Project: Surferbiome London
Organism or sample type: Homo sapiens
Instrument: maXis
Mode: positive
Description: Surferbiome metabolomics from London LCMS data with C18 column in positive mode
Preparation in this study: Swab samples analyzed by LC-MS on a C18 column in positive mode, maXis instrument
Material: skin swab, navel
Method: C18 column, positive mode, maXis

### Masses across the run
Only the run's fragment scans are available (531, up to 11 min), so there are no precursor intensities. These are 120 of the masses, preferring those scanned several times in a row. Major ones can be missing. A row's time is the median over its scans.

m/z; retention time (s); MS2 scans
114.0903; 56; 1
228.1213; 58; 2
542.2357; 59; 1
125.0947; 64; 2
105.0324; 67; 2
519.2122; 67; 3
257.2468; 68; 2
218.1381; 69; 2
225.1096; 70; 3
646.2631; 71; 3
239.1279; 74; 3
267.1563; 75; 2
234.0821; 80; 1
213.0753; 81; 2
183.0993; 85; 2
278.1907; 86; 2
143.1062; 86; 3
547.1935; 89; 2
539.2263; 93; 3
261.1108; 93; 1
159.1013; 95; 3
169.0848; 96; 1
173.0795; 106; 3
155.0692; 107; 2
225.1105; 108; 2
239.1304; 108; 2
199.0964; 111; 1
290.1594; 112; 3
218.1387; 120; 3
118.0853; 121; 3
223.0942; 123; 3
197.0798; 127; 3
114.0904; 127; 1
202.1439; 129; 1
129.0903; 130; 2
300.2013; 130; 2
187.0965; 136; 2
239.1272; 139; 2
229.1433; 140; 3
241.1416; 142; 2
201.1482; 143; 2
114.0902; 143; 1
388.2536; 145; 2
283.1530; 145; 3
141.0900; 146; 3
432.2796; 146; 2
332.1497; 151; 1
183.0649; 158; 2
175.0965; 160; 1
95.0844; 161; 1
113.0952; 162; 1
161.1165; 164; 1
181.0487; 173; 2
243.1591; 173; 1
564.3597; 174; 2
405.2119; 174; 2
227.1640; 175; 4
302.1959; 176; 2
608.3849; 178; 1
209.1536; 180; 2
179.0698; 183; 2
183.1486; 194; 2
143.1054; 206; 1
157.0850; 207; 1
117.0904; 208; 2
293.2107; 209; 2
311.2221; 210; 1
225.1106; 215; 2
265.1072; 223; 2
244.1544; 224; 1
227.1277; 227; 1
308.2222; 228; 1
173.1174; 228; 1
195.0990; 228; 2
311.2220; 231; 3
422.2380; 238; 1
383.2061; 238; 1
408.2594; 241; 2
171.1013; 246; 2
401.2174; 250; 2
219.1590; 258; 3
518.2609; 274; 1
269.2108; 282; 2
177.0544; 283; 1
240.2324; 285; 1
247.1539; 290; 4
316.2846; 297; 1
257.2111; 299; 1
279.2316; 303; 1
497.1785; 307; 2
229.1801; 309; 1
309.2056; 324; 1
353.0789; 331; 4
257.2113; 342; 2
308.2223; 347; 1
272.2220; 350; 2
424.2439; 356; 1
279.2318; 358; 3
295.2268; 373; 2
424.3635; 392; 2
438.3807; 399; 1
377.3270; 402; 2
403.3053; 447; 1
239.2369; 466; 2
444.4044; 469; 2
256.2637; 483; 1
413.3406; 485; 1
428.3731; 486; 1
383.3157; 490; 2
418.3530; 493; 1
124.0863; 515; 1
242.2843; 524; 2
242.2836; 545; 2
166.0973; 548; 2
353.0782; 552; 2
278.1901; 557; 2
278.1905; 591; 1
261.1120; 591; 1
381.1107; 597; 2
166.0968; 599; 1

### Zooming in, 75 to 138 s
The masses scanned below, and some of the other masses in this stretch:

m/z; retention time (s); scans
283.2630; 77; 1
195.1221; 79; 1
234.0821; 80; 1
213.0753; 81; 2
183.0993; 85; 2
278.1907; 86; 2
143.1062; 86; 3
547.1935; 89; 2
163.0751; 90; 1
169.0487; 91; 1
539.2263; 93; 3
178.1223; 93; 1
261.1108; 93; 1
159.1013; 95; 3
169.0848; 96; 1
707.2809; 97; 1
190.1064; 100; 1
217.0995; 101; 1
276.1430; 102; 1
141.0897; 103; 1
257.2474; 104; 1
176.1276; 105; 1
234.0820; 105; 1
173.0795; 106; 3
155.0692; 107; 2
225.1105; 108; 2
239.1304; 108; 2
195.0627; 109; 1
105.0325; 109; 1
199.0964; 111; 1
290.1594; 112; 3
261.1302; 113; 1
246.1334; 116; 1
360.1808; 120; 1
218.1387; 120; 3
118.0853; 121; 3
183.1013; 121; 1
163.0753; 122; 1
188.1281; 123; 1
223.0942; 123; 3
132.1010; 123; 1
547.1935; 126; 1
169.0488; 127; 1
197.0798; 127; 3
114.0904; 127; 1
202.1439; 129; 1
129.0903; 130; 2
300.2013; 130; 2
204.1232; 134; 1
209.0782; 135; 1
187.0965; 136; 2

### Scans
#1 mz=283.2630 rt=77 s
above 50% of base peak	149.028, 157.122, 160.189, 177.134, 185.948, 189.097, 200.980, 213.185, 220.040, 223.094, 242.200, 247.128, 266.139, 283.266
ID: Tentative composition C18H35O2+. Much of the strong signal is not assigned to this ion.

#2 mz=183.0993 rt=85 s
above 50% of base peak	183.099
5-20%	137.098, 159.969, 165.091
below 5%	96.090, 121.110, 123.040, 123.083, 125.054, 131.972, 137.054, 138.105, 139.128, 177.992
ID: Tentative composition C6H11N6O+. This scan alone may not settle the call.

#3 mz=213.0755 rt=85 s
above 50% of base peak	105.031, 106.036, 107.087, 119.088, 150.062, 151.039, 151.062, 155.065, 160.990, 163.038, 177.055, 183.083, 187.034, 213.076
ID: Tentative composition C10H13O5+. Much of the strong signal is not assigned to this ion.

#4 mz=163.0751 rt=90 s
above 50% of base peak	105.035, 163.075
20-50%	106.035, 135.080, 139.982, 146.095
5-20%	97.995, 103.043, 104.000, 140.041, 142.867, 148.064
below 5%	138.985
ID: Ion formula C10H11O2+; adduct and structure open. This scan alone may not settle the call. Much of the strong signal is not assigned to this ion.

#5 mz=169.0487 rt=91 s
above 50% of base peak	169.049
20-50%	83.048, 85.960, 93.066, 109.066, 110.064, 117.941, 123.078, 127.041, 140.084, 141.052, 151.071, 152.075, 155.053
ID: Tentative composition C8H9O4+. This scan alone may not settle the call. Much of the strong signal is not assigned to this ion.

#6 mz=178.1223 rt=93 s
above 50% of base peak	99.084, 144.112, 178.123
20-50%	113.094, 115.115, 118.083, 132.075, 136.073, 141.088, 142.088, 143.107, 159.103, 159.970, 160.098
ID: Tentative composition C11H16NO+. This scan alone may not settle the call. Much of the strong signal is not assigned to this ion.

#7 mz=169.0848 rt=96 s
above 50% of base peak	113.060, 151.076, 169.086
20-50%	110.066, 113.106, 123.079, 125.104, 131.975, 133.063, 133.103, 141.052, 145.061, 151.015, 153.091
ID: Losses from the precursor: C2H4 to 141.052, 2 H2O to 133.063, CH2O2 to 123.079. By mass alone: 153.091 C9H13O2+, 151.076 C9H11O2+, 113.060 C6H9O2+.

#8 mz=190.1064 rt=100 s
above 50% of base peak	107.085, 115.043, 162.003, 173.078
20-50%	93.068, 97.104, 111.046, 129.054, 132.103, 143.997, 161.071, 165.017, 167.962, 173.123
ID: Ion formula C8H16NO4+; adduct and structure open. This scan alone may not settle the call. Much of the strong signal is not assigned to this ion.

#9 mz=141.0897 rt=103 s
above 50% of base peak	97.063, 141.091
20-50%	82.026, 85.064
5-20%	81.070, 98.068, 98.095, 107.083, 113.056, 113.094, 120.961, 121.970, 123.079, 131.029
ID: Losses from the precursor: H2O to 123.079, CO to 113.094. By mass alone: 81.070 C6H9+.

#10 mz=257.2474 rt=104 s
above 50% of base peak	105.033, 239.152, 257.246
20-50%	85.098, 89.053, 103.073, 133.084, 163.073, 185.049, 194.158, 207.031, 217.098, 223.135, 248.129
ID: Tentative composition C16H33O2+. Much of the strong signal is not assigned to this ion.

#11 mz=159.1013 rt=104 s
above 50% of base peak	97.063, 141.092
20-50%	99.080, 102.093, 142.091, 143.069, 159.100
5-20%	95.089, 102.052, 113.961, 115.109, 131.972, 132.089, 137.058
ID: Tentative composition C8H15O3+. Much of the strong signal is not assigned to this ion.

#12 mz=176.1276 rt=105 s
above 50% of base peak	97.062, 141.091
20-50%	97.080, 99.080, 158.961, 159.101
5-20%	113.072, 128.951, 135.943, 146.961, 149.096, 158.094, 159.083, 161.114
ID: Ion formula C8H18NO3+; adduct and structure open.

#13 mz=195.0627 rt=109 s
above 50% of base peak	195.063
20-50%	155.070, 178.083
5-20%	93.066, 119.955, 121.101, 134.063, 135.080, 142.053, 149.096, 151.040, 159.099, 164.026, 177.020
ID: Tentative composition C8H12NaO4+. Another ion of the same compound would help confirm this.

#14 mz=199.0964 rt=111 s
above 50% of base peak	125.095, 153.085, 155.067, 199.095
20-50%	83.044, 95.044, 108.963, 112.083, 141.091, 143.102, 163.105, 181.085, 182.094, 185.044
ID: Tentative composition C10H15O4+. Much of the strong signal is not assigned to this ion.

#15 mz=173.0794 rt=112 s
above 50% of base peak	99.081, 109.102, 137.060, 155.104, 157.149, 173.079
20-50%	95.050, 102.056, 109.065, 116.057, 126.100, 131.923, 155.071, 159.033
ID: By mass alone: 109.065 C7H9O+, 99.081 C6H11O+.

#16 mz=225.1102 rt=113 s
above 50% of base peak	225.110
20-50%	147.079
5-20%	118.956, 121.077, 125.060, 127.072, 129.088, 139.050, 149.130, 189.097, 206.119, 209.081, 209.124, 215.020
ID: Unknown.

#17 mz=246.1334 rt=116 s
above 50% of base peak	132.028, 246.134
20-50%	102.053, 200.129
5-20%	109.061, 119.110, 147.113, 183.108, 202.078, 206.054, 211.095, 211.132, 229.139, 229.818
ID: Tentative composition C11H20NO5+. Confidence 0.57. Likely class: Carboxylic acids and derivatives.

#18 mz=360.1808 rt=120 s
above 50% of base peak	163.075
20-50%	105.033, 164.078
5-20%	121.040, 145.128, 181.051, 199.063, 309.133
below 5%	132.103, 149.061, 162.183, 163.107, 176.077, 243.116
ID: Tentative composition C20H26NO5+. Confidence 0.86.

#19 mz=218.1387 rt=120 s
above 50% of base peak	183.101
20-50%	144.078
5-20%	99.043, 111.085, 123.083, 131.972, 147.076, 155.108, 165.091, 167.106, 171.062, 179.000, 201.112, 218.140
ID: Ion formula C10H20NO4+; adduct and structure open. Confidence 0.99.

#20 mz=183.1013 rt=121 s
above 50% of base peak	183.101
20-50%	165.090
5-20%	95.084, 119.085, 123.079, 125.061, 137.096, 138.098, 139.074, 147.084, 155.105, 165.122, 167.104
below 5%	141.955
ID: Ion formula C10H15O3+; adduct and structure open.

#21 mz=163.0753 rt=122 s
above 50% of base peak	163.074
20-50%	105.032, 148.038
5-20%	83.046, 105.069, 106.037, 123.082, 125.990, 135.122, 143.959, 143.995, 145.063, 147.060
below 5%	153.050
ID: Ion C10H11O2+, likely [M+H]+ of C10H10O2; structure open.

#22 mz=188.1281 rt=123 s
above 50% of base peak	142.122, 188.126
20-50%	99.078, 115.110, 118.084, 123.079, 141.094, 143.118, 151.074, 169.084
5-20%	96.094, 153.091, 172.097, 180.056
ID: Losses from the precursor: CH2O2 to 142.122. By mass alone: 172.097 C8H14NO3+, 143.118 C7H15N2O+.

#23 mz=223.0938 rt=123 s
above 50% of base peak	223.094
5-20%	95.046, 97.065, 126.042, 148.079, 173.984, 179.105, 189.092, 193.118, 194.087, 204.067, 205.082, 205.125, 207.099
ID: Tentative composition C10H16NaO4+. This scan alone may not settle the call.

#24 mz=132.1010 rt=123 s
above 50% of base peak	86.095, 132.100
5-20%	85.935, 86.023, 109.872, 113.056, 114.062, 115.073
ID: Losses from the precursor: CH2O2 to 86.095. By mass alone: 86.095 C5H12N+.

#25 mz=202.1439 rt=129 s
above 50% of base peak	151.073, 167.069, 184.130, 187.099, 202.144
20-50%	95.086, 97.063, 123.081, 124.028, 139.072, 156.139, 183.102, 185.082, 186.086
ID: Ion formula C10H20NO3+; adduct and structure open. Much of the strong signal is not assigned to this ion.

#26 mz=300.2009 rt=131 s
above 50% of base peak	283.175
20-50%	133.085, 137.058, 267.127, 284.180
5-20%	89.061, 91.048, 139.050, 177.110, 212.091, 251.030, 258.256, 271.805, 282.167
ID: Tentative composition C12H30NO7+. This scan alone may not settle the call. Much of the strong signal is not assigned to this ion.

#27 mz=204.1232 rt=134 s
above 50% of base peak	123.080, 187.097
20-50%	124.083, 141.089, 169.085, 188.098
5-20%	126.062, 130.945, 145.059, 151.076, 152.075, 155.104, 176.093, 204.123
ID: Ion formula C9H18NO4+; adduct and structure open.

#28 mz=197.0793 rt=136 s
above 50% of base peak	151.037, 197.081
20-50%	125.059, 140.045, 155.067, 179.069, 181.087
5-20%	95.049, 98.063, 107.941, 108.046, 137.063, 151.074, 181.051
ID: Losses from the precursor: C2H2O to 155.067, C2H6O to 151.037. By mass alone: 125.059 C7H9O2+, 95.049 C6H7O+.

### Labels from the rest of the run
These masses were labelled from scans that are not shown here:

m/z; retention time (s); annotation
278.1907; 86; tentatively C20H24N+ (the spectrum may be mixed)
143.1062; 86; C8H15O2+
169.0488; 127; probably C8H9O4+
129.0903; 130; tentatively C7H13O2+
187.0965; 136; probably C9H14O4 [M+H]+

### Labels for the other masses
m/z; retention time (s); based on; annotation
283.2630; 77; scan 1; tentatively C18H35O2+ (the spectrum may be mixed)
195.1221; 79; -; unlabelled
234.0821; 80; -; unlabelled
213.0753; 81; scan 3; tentatively C10H13O5+ (the spectrum may be mixed)
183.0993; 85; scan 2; tentatively C6H11N6O+
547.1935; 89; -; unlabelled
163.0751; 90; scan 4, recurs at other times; probably C10H11O2+ (the spectrum may be mixed) (perhaps background, or a peak's tail)
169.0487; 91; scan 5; tentatively C8H9O4+ (the spectrum may be mixed)
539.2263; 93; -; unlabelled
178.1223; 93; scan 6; tentatively C11H16NO+ (the spectrum may be mixed)
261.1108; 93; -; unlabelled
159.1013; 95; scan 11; tentatively C8H15O3+ (the spectrum may be mixed)
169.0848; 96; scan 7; unlabelled
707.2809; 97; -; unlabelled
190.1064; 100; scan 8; probably C8H16NO4+ (the spectrum may be mixed)
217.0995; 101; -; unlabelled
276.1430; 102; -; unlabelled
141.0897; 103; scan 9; unlabelled
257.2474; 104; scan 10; tentatively C16H33O2+ (the spectrum may be mixed)
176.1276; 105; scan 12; probably C8H18NO3+
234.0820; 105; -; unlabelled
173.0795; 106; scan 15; unlabelled
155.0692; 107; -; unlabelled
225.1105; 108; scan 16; unlabelled
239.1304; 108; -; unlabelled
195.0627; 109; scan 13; tentatively C8H12NaO4+
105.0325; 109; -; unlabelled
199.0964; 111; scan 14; tentatively C10H15O4+ (the spectrum may be mixed)
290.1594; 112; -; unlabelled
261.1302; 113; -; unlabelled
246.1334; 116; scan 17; tentatively C11H20NO5+
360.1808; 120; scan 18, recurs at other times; tentatively C20H26NO5+ (perhaps background, or a peak's tail)
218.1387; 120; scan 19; C10H20NO4+
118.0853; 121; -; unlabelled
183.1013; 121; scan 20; probably C10H15O3+
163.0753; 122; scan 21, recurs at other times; probably C10H10O2 [M+H]+ (perhaps background, or a peak's tail)
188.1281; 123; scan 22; unlabelled
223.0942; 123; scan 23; tentatively C10H16NaO4+
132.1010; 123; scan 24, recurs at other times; unlabelled (perhaps background, or a peak's tail)
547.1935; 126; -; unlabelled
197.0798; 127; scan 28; unlabelled
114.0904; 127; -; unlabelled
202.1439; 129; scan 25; probably C10H20NO3+ (the spectrum may be mixed)
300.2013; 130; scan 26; tentatively C12H30NO7+ (the spectrum may be mixed)
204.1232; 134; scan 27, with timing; probably [M+NH4]+ of the molecule that gives 187.0965 (C9H14O4)
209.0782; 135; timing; probably [M+Na]+ of the molecule that gives 187.0965 (C9H14O4)

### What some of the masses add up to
- At 136 s, 3 masses probably come from one molecule, C9H14O4: 187.0965 [M+H]+, 209.0782 [M+Na]+ and 204.1232 [M+NH4]+.